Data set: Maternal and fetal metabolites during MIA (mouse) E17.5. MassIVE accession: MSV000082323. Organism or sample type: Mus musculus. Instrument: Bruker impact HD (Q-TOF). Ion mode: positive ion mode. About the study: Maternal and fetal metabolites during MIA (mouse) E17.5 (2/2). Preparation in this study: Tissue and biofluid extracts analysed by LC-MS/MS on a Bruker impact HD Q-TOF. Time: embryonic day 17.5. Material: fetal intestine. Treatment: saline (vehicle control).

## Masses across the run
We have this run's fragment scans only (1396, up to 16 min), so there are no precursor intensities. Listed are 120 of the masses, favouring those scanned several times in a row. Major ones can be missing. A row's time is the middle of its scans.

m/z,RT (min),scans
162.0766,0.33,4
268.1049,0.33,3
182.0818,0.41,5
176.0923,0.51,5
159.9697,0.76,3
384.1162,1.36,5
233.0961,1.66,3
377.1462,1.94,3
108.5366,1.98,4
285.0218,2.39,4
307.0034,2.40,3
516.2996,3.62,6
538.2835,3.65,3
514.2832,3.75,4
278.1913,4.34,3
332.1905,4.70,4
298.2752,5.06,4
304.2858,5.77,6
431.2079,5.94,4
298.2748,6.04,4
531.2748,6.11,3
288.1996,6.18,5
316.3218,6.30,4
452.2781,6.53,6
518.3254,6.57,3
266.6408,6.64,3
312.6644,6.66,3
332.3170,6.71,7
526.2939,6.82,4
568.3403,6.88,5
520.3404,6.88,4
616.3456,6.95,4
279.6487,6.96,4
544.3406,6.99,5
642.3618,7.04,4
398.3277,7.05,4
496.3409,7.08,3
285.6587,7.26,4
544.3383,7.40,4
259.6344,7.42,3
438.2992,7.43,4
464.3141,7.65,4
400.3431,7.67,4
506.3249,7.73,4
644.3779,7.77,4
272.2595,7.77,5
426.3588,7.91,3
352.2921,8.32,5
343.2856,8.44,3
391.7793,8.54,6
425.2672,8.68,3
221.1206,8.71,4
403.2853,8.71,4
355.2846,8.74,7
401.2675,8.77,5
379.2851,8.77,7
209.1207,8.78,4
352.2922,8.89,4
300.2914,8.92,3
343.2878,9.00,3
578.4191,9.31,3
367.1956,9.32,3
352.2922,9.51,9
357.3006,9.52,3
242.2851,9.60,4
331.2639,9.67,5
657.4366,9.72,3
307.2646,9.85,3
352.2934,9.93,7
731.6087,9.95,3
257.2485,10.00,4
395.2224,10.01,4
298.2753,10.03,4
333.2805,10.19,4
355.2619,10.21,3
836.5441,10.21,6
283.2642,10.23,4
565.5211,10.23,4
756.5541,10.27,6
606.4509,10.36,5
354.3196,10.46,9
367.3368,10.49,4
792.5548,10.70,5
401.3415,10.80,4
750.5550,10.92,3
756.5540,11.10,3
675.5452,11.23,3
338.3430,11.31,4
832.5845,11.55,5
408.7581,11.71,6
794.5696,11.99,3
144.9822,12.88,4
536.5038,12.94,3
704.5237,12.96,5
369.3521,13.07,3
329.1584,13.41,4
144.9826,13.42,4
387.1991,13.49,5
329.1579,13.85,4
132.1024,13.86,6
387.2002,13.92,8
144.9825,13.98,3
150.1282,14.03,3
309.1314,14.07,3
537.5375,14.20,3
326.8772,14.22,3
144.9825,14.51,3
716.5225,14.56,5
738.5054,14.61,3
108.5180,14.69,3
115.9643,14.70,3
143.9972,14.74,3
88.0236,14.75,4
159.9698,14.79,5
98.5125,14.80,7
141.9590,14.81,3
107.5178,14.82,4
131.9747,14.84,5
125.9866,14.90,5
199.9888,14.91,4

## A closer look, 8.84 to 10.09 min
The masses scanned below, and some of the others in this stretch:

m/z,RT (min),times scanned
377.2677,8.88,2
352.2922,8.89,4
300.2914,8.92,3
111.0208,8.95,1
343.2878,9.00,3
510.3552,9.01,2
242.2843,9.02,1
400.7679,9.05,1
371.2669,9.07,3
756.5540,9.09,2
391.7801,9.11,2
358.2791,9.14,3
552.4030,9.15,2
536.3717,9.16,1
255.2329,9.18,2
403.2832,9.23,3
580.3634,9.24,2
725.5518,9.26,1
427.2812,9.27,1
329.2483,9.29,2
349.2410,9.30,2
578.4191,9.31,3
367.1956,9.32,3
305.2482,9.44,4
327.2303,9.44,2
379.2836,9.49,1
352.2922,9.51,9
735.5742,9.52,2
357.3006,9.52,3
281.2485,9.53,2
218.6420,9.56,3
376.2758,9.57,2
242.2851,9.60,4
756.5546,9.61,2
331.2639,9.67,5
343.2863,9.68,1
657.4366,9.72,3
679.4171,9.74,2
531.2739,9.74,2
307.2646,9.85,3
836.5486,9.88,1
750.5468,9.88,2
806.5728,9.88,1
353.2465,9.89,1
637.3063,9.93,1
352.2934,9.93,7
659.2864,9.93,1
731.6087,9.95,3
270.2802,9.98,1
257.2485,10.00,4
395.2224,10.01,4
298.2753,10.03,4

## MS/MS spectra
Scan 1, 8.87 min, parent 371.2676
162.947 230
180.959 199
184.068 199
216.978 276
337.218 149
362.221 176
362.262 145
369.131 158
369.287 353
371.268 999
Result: Not annotated.

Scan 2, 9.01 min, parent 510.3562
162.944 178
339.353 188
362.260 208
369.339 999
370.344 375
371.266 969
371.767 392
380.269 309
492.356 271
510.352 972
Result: Fragments are those of a lysophosphatidylethanolamine. Mass fits LPE 20:0, C25H52NO7P, as [M+H]+. Branching and the place of the chain on the backbone are not determined.

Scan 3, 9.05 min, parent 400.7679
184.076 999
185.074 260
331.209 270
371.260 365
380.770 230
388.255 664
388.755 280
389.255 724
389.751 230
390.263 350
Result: Not annotated.

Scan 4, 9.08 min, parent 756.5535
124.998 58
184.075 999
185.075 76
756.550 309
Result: Likely formula C42H78NO8P ([M+H]+, ion C42H79NO8P+). Class: Glycerophospholipids.
Peak assignments: 184.075: C12H10NO+; 756.550: C42H79NO8P+ (precursor)

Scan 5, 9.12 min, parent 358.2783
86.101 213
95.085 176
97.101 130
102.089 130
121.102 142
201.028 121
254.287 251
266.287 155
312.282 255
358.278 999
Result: Small ions: 121.102 C9H13+, 97.101 C7H13+, 95.085 C7H11+.

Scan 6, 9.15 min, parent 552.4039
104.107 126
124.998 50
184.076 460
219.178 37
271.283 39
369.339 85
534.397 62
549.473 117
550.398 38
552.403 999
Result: Probably LPC 20:0, C28H58NO7P, as [M+H]+.
Peak assignments: 104.107: C5H14NO+; 184.076: C12H10NO+; 369.339: C26H43N+•

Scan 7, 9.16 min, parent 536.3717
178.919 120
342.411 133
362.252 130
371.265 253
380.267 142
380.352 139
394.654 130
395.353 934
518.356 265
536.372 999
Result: The ion is C27H55NO7P+.

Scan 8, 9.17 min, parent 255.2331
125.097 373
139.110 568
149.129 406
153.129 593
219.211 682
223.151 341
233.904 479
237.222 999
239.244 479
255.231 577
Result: Tentative composition C16H31O2+.

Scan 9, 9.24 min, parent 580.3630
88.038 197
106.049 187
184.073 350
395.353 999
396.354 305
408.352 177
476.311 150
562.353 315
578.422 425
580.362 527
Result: Probably LPS 22:1, C28H54NO9P, as [M+H]+.
Peak assignments: 88.038: C3H6NO2+; 106.049: C3H8NO3+; 184.073: C5H15NO4P+; 395.353: C25H47O3+ loss of C3H8NO6P; 562.353: C28H53NO8P+ loss of H2O; 580.362: C28H55NO9P+ (precursor)

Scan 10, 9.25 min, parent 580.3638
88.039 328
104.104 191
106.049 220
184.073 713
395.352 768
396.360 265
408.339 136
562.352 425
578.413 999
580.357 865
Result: Neutral losses: H2O to 562.352. Small ions: 88.039 C3H6NO2+.

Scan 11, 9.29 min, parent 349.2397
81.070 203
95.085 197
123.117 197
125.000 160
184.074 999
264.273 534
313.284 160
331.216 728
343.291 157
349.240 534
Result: Small ions: 123.117 C9H15+, 95.085 C7H11+, 81.070 C6H9+.

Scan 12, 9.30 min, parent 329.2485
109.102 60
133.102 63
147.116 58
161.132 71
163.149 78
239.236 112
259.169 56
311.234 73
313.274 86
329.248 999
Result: The ion is C22H33O2+.
Peak assignments: 109.102: C8H13+; 133.102: C10H13+ loss of C12H20O2; 147.116: C11H15+ loss of C11H18O2; 161.132: C12H17+ loss of C10H16O2; 163.149: C12H19+ loss of C10H14O2; 259.169: C17H23O2+ loss of C5H10; 329.248: C22H33O2+ (precursor)

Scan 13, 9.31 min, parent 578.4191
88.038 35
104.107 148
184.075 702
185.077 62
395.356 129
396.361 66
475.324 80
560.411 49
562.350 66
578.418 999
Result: lysophosphatidylcholine; LPC 22:1; C30H60NO7P; [M+H]+.
Peak assignments: 104.107: C5H14NO+; 184.075: C5H15NO4P+; 395.356: C28H45N+•; 560.411: C30H59NO6P+ loss of H2O; 578.418: C30H61NO7P+ (precursor)

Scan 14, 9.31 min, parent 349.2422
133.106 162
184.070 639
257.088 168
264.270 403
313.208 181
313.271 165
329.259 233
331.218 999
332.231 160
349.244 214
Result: Unassigned.

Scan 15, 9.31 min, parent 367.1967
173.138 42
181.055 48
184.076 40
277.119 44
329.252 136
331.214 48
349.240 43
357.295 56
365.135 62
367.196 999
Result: Not annotated.

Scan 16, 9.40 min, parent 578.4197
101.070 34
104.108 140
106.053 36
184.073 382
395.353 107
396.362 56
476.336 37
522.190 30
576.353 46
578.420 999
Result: Level 3: LPC 22:1 | C30H60NO7P | [M+H]+.
Peak assignments: 184.073: C5H15NO4P+; 395.353: C25H47O3+ loss of C5H14NO4P; 396.362: C28H46N+; 578.420: C30H61NO7P+ (precursor)

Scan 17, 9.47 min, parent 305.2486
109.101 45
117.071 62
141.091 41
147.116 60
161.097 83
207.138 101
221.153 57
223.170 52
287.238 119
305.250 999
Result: The ion is C20H33O2+.
Peak assignments: 109.101: C8H13+ loss of C12H20O2; 117.071: C9H9+ loss of C11H24O2; 141.091: C8H13O2+ loss of C12H20; 147.116: C11H15+ loss of C9H18O2; 161.097: C11H13O+ loss of C9H20O; 207.138: C13H19O2+ loss of C7H14; 221.153: C14H21O2+ loss of C6H12; 223.170: C14H23O2+ loss of C6H10; 287.238: C20H31O+ loss of H2O; 305.250: C20H33O2+ (precursor)

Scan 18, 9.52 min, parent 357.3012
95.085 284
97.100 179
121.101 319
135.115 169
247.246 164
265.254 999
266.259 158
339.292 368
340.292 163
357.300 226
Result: Likely formula C21H40O4 ([M+H]+, ion C21H41O4+). Class: Glycerolipids.
Peak assignments: 95.085: C7H11+; 121.101: C9H13+; 265.254: C18H33O+ loss of C3H8O3; 339.292: C21H39O3+ loss of H2O; 357.300: C21H41O4+ (precursor)

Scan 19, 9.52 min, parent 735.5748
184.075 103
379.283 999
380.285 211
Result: Appears at about the same time as scan 18, and the two masses fit one molecule, C21H40O4, as [M+H]+ there and [2M+Na]+ here. So this ion is probably C42H80NaO8+.

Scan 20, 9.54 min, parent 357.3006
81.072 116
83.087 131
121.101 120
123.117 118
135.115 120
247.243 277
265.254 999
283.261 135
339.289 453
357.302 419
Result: Likely formula C21H40O4 ([M+H]+, ion C21H41O4+).
Peak assignments: 83.087: C6H11+; 121.101: C9H13+; 123.117: C9H15+; 247.243: C18H31+; 265.254: C18H33O+ loss of C3H8O3; 339.289: C21H39O3+ loss of H2O; 357.302: C21H41O4+ (precursor)

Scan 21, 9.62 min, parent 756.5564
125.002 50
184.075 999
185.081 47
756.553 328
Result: Fragments are those of a phosphatidylcholine. Mass fits PC 34:3, C42H78NO8P, as [M+H]+. Only the total of carbons and double bonds is known.
Peak assignments: 184.075: C5H15NO4P+; 185.081: C9H13O4+; 756.553: C42H79NO8P+ (precursor)

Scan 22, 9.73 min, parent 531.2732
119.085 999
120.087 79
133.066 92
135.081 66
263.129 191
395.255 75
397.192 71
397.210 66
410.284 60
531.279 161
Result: Small ions: 135.081 C9H11O+, 119.085 C9H11+.

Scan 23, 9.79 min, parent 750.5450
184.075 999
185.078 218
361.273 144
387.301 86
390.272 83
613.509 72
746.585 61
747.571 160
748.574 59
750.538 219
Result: Likely formula C43H76NO7P ([M+H]+, ion C43H77NO7P+). Class: Glycerophospholipids.
Peak assignments: 184.075: C12H10NO+; 361.273: C23H37O3+; 387.301: C22H44O3P+; 750.538: C43H77NO7P+ (precursor)

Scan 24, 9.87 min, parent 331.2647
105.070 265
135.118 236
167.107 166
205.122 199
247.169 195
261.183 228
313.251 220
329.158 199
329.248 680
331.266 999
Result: Ranked ion formulas (unconfirmed): C22H35O2+, score 0.75. Top candidate: [M+H]+ of C22H34O2. Assuming C22H35O2+: peaks explained: 247.169 C16H23O2+, 167.107 C10H15O2+, 135.118 C10H15+, 105.070 C8H9+.

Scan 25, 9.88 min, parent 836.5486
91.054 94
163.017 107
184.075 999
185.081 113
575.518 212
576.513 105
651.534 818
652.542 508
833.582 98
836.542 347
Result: [M+H]+ of PS 40:6, C46H78NO10P (rule-based lipid annotation).
Peak assignments: 91.054: C7H7+; 652.542: C39H75NO4P+ loss of C7H4O6; 836.542: C46H79NO10P+ (precursor)

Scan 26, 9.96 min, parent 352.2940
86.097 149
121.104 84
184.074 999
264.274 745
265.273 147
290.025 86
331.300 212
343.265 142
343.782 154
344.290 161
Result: Small ions: 86.097 C5H12N+.

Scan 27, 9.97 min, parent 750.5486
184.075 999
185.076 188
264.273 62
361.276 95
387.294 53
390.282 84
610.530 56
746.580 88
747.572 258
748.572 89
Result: Tentative composition C40H81NO7PS+. Class: Glycerophospholipids.
Peak assignments: 184.075: C5H15NO4P+; 387.294: C22H43O3S+

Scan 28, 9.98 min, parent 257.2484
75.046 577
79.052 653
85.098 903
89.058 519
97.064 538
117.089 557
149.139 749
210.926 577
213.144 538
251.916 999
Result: No confident match or formula.

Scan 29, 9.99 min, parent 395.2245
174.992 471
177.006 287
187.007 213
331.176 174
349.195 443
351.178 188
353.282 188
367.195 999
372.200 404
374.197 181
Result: Neutral losses: C2H4 to 367.195.

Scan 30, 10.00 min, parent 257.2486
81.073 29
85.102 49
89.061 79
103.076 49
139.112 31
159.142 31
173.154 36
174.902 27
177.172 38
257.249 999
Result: Tentative composition C16H33O2+.

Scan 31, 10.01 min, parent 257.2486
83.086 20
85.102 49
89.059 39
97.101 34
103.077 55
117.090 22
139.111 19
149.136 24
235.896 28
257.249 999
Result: The ion is C16H33O2+.

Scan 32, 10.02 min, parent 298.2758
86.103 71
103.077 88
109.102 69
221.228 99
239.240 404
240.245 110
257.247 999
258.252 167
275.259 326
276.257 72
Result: The ion is C18H36NO2+. A better scan would help confirm this.

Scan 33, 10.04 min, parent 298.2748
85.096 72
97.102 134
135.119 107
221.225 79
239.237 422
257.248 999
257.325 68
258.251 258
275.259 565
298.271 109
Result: The ion is C18H36NO2+. A better scan would help confirm this.
Peak assignments: 97.102: C7H13+; 239.237: C16H31O+ loss of C2H5NO; 257.248: C16H33O2+ loss of C2H3N

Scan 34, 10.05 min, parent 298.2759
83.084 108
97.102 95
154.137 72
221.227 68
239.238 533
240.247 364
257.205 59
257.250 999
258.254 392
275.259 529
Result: The ion is C18H36NO2+. A better scan would help confirm this.

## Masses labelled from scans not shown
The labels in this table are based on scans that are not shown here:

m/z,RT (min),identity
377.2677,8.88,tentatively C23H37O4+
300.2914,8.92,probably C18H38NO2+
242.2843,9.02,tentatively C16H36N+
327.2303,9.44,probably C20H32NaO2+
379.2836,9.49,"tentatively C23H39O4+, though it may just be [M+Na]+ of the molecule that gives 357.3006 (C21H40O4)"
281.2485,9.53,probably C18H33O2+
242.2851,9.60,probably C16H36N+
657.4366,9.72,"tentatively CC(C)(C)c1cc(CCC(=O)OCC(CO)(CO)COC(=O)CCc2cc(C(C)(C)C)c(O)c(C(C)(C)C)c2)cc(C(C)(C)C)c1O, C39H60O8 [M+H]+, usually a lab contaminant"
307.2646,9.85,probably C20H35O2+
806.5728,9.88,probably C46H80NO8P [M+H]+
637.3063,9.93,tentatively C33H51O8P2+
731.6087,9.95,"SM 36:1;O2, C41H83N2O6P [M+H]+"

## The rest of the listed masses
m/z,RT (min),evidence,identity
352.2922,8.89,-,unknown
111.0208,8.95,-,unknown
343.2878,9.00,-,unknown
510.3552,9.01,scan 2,"LPE 20:0, C25H52NO7P [M+H]+"
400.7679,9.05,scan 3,unknown
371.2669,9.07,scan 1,unknown
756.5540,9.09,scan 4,probably C42H78NO8P [M+H]+
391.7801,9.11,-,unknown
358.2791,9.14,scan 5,unknown
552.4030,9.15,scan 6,"likely LPC 20:0, C28H58NO7P [M+H]+"
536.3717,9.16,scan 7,probably C27H55NO7P+
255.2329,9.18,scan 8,tentatively C16H31O2+
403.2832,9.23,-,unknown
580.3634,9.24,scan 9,"likely LPS 22:1, C28H54NO9P [M+H]+"
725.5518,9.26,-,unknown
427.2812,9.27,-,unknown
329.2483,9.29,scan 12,C22H33O2+
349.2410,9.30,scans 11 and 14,unknown
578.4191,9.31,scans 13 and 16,"LPC 22:1, C30H60NO7P [M+H]+"
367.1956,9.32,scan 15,unknown
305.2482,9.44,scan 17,C20H33O2+
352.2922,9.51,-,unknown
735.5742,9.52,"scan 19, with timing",probably [2M+Na]+ of the molecule that gives 357.3006 (C21H40O4)
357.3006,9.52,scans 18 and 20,probably C21H40O4 [M+H]+
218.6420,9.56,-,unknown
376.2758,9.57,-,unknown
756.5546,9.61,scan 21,"PC 34:3, C42H78NO8P [M+H]+"
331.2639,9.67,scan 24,unknown
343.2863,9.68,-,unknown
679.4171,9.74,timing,"probably [M+Na]+ of the molecule that gives 657.4366 (C39H60O8), usually a lab contaminant"
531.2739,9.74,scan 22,unknown
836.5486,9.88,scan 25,"PS 40:6, C46H78NO10P [M+H]+"
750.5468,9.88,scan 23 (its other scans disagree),probably C43H76NO7P [M+H]+
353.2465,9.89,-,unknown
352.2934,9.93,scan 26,unknown
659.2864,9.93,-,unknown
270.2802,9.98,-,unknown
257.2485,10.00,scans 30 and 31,tentatively C16H33O2+
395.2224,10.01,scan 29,unknown
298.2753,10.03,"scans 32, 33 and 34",probably C18H36NO2+

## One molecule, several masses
- At 9.52 min, 2 masses probably come from one molecule, C21H40O4: 357.3006 [M+H]+ and 735.5742 [2M+Na]+.
- At 9.72 min, 2 masses probably come from one molecule, tentatively CC(C)(C)c1cc(CCC(=O)OCC(CO)(CO)COC(=O)CCc2cc(C(C)(C)C)c(O)c(C(C)(C)C)c2)cc(C(C)(C)C)c1O (C39H60O8), usually a lab contaminant: 657.4366 [M+H]+ and 679.4171 [M+Na]+.